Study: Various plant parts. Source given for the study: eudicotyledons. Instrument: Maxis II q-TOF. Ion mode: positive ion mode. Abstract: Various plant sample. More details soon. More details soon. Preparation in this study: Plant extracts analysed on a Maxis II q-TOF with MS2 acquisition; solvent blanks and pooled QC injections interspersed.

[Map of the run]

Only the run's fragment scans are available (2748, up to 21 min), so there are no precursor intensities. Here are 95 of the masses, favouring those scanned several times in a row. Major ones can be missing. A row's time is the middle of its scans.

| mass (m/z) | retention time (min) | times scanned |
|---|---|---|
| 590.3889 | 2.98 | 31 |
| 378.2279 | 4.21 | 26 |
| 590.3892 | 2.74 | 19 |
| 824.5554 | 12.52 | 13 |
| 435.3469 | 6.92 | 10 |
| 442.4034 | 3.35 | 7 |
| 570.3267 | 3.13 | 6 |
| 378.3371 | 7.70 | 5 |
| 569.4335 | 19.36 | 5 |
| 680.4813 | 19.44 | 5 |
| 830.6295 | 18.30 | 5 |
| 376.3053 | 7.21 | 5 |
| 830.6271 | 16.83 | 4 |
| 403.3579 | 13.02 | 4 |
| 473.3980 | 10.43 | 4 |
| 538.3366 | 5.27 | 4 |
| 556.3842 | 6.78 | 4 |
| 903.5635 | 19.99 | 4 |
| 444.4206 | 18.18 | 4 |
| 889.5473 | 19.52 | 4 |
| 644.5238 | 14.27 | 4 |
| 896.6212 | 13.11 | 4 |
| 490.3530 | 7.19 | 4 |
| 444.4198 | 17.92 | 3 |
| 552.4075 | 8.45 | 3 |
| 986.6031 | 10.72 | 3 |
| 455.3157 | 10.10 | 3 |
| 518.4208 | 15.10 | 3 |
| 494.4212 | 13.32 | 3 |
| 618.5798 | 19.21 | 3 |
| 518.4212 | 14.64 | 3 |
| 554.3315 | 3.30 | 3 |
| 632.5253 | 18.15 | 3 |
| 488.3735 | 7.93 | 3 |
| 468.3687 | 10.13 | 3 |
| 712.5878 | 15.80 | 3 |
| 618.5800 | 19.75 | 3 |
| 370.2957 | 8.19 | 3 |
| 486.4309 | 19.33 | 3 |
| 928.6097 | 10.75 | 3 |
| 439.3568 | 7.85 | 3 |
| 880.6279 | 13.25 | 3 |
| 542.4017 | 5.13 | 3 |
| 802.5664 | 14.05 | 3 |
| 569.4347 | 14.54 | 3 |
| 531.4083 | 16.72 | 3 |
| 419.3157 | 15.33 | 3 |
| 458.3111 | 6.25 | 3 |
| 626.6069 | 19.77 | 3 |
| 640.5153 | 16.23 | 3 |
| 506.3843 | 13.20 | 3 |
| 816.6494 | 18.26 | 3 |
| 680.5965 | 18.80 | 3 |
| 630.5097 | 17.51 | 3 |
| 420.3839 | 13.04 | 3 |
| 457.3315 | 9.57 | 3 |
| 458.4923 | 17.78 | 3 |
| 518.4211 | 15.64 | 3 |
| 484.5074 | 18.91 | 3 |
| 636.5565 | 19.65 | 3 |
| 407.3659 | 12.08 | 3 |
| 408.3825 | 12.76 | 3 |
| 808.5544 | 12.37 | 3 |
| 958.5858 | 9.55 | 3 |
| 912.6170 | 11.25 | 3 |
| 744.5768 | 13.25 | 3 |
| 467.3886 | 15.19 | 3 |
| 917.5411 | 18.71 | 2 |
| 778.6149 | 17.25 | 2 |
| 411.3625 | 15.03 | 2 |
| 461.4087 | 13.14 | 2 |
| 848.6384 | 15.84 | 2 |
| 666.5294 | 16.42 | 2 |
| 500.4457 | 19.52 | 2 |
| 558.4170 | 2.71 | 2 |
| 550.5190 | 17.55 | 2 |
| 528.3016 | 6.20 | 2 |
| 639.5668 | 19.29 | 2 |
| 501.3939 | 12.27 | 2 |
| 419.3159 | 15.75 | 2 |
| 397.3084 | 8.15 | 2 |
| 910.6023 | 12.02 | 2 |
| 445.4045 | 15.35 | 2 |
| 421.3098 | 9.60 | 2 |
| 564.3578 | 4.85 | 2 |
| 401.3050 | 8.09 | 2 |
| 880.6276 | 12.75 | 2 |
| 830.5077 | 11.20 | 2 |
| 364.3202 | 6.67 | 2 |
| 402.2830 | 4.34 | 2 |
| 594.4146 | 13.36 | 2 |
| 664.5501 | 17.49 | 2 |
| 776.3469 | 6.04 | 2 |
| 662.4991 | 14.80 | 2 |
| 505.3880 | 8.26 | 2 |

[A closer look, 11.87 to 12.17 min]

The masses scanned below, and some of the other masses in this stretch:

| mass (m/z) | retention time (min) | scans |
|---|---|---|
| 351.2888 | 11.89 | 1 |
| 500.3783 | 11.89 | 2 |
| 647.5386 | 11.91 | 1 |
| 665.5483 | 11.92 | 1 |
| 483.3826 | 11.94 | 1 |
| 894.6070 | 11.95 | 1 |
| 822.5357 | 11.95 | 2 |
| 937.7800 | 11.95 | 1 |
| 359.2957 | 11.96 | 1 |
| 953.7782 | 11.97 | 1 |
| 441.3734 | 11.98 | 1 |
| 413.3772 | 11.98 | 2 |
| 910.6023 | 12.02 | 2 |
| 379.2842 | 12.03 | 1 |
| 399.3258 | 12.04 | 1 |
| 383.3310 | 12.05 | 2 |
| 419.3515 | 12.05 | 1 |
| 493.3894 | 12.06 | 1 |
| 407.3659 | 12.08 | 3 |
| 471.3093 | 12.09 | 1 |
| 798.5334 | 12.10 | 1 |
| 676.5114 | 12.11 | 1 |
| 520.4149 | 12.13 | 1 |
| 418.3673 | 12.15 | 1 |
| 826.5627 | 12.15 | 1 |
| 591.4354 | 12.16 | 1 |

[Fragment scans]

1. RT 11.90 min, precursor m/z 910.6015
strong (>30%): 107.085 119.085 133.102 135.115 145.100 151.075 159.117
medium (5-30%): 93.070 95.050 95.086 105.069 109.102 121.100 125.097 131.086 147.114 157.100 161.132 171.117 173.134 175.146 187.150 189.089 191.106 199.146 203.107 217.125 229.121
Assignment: Fragments with one fitting formula: 171.117 C13H15+, 131.086 C10H11+, 125.097 C8H13O+, 119.085 C9H11+, 109.102 C8H13+, 107.085 C8H11+, 95.086 C7H11+, 95.050 C6H7O+, 93.070 C7H9+.

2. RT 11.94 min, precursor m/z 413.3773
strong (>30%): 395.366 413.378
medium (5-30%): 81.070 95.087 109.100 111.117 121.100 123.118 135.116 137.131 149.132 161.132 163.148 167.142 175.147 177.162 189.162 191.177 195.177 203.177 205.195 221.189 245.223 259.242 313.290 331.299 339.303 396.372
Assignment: Tentative composition C29H49O+. Possibly formed in the source. Estimated probability 0.77.
Annotated peaks:
81.070 C6H9+
109.100 C8H13+
111.117 C8H15+
137.131 C10H17+
167.142 C11H19O+
205.195 C15H25+
221.189 C15H25O+
259.242 C19H31+
331.299 C23H39O+ (loss of C6H10)
395.366 C29H47+ (loss of H2O)
413.378 precursor

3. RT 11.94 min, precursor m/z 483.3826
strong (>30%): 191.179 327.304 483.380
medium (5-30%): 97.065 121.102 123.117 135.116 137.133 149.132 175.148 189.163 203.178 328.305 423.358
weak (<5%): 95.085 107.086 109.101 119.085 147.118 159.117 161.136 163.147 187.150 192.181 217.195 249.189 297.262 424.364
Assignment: C32H51O3+; most likely C32H50O3 as [M+H]+. No structure assigned. Estimated probability 0.79.
Annotated peaks:
95.085 C7H11+
97.065 C6H9O+
107.086 C8H11+
109.101 C8H13+
119.085 C9H11+
137.133 C10H17+
189.163 C14H21+
191.179 C14H23+
217.195 C16H25+
327.304 C24H39+
483.380 precursor

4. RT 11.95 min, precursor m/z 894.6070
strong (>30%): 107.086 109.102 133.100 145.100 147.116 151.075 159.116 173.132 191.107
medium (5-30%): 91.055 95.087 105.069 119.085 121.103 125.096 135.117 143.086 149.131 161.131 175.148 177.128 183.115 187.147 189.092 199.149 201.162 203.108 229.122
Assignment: Fragments with one fitting formula: 173.132 C13H17+, 143.086 C11H11+, 125.096 C8H13O+, 109.102 C8H13+, 107.086 C8H11+, 91.055 C7H7+.

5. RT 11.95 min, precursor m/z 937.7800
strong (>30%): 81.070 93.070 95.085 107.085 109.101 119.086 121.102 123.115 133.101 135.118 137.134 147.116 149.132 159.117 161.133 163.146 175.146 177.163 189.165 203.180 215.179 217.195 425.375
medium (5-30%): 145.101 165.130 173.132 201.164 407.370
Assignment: Fragments with one fitting formula: 173.132 C13H17+, 145.101 C11H13+, 119.086 C9H11+, 109.101 C8H13+, 107.085 C8H11+, 95.085 C7H11+, 93.070 C7H9+, 81.070 C6H9+.

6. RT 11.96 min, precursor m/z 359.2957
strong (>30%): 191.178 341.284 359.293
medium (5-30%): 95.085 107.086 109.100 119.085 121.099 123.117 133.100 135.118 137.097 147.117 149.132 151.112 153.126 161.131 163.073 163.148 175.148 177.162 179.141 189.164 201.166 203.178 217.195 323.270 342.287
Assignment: Tentative composition C24H39O2+. Possibly formed in the source. Estimated probability 0.79.
Annotated peaks:
95.085 C7H11+
107.086 C8H11+
109.100 C8H13+
119.085 C9H11+
137.097 C9H13O+
151.112 C10H15O+
189.164 C14H21+
217.195 C16H25+
341.284 C24H37O+ (loss of H2O)
359.293 precursor

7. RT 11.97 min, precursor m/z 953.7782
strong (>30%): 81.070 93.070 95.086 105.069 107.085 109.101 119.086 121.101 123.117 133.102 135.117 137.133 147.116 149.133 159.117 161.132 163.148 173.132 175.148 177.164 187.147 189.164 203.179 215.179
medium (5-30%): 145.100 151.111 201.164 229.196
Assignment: Fragments with one fitting formula: 173.132 C13H17+, 119.086 C9H11+, 109.101 C8H13+, 107.085 C8H11+, 105.069 C8H9+, 95.086 C7H11+, 93.070 C7H9+, 81.070 C6H9+.

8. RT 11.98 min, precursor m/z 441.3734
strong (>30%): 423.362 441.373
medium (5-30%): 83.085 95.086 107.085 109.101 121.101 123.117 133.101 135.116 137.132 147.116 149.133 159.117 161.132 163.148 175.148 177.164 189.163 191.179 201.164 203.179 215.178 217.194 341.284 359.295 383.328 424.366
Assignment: The ion is C30H49O2+. Estimated probability 1.00. Class: Prenol lipids.
Annotated peaks:
83.085 C6H11+
95.086 C7H11+
107.085 C8H11+
109.101 C8H13+
137.132 C10H17+
177.164 C13H21+
189.163 C14H21+
191.179 C14H23+
201.164 C15H21+
217.194 C16H25+
341.284 C24H37O+
359.295 C24H39O2+ (loss of C6H10)
423.362 C30H47O+ (loss of H2O)
441.373 precursor

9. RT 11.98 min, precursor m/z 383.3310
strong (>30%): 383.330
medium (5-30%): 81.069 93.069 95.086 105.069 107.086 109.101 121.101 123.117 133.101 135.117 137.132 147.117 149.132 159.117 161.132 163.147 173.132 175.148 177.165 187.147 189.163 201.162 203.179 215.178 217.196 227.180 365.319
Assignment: The ion is C27H43O+. Estimated probability 1.00. Class: Steroids and steroid derivatives.
Annotated peaks:
81.069 C6H9+
93.069 C7H9+
95.086 C7H11+
105.069 C8H9+
107.086 C8H11+
109.101 C8H13+
137.132 C10H17+
173.132 C13H17+
177.165 C13H21+
217.196 C16H25+
227.180 C17H23+
365.319 C27H41+ (loss of H2O)
383.330 precursor

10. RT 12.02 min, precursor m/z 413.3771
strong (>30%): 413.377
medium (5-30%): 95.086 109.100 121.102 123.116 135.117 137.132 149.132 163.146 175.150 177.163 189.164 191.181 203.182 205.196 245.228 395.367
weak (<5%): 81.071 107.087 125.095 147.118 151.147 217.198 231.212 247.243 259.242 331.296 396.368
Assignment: Tentative composition C29H49O+. Possibly formed in the source.

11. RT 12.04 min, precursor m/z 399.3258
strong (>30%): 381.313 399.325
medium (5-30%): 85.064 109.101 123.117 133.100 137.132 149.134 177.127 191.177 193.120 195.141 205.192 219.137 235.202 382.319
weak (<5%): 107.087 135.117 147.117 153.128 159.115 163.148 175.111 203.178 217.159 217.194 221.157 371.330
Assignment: The ion is C27H43O2+. Estimated probability 0.98.
Annotated peaks:
85.064 C5H9O+
109.101 C8H13+
137.132 C10H17+
153.128 C10H17O+
175.111 C12H15O+
177.127 C12H17O+
217.159 C15H21O+
217.194 C16H25+
219.137 C14H19O2+
371.330 C26H43O+ (loss of CO)
381.313 C27H41O+ (loss of H2O)
399.325 precursor

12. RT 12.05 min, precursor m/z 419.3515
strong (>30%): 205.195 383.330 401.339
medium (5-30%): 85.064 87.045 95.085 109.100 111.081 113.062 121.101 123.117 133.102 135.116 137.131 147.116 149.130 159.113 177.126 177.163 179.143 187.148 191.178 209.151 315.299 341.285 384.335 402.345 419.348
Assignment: C27H47O3+; most likely C27H46O3 as [M+H]+. No structure assigned. Estimated probability 0.91.
Annotated peaks:
85.064 C5H9O+
87.045 C4H7O2+
95.085 C7H11+
111.081 C7H11O+
177.163 C13H21+
179.143 C12H19O+
187.148 C14H19+
205.195 C15H25+
341.285 C24H37O+
383.330 C27H43O+ (loss of 2 H2O)
419.348 precursor

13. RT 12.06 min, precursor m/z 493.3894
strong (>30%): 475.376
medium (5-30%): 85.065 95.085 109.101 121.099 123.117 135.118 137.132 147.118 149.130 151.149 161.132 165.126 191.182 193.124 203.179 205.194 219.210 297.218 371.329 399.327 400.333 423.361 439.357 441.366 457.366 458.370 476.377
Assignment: The ion is C30H53O5+. Estimated probability 0.96.
Annotated peaks:
85.065 C5H9O+
95.085 C7H11+
109.101 C8H13+
137.132 C10H17+
151.149 C11H19+
165.126 C11H17O+
205.194 C15H25+
371.329 C26H43O+
399.327 C27H43O2+
439.357 C30H47O2+ (loss of 3 H2O)
457.366 C30H49O3+ (loss of 2 H2O)
475.376 C30H51O4+ (loss of H2O)

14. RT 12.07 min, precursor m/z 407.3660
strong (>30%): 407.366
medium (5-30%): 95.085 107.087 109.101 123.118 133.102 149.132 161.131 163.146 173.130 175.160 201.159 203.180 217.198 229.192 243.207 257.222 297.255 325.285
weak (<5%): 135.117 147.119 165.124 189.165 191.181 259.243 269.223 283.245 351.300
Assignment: The ion is C30H47+. This ion alone may not settle the call.

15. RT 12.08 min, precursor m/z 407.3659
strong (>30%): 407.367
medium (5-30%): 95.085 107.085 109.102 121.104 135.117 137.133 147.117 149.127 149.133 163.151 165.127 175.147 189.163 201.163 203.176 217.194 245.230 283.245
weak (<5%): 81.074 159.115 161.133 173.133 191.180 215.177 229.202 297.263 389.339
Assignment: Tentative composition C30H47+. This ion alone may not settle the call.

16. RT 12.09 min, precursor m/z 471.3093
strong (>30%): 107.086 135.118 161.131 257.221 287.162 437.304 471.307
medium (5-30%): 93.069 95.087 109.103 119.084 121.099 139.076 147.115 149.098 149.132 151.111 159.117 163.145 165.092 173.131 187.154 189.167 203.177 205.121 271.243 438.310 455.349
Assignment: Fragments with one fitting formula: 165.092 C10H13O2+, 107.086 C8H11+, 93.069 C7H9+.

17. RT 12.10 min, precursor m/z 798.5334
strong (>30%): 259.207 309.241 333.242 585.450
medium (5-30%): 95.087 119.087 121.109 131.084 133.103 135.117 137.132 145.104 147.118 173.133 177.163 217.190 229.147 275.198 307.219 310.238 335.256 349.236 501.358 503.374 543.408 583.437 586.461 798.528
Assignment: Fragments with one fitting formula: 173.133 C13H17+, 137.132 C10H17+.

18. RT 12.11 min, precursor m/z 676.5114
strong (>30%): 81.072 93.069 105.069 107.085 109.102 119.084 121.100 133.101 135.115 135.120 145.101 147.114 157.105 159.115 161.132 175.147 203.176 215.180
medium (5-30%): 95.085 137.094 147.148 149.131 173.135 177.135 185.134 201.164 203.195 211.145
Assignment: Fragments with one fitting formula: 145.101 C11H13+, 107.085 C8H11+, 105.069 C8H9+, 93.069 C7H9+.

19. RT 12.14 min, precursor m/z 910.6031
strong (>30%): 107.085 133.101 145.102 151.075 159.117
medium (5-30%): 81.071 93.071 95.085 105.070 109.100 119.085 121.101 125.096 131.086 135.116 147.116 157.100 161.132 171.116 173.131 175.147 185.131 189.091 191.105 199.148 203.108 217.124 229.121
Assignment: Fragments with one fitting formula: 157.100 C12H13+, 145.102 C11H13+, 131.086 C10H11+, 119.085 C9H11+, 107.085 C8H11+, 105.070 C8H9+, 95.085 C7H11+.

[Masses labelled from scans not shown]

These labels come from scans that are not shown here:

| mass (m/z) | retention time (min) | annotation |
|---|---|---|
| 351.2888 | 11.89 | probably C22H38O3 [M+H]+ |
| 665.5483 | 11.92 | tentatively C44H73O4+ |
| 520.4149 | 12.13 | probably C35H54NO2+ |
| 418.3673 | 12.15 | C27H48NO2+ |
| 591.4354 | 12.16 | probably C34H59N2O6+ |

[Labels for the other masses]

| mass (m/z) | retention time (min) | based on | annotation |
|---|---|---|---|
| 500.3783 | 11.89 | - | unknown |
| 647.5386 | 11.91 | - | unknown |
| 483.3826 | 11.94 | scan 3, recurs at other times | probably C32H50O3 [M+H]+ (perhaps background, or a peak's tail) |
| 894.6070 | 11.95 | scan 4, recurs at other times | unknown (perhaps background, or a peak's tail) |
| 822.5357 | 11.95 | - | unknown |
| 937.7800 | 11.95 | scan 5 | unknown |
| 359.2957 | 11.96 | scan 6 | tentatively C24H39O2+ |
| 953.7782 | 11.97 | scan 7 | unknown |
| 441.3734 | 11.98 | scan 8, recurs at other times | C30H49O2+ (perhaps background, or a peak's tail) |
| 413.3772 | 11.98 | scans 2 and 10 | tentatively C29H49O+ |
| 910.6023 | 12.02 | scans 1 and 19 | unknown |
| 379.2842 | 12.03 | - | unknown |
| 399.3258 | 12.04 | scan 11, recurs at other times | C27H43O2+ (perhaps background, or a peak's tail) |
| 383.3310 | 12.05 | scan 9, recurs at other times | C27H43O+ (perhaps background, or a peak's tail) |
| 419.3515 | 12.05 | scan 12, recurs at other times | probably C27H46O3 [M+H]+ (perhaps background, or a peak's tail) |
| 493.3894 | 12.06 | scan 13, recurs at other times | C30H53O5+ (perhaps background, or a peak's tail) |
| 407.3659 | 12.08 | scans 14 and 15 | probably C30H47+ |
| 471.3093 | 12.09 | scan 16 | unknown |
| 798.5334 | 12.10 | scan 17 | unknown |
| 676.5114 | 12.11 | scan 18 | unknown |
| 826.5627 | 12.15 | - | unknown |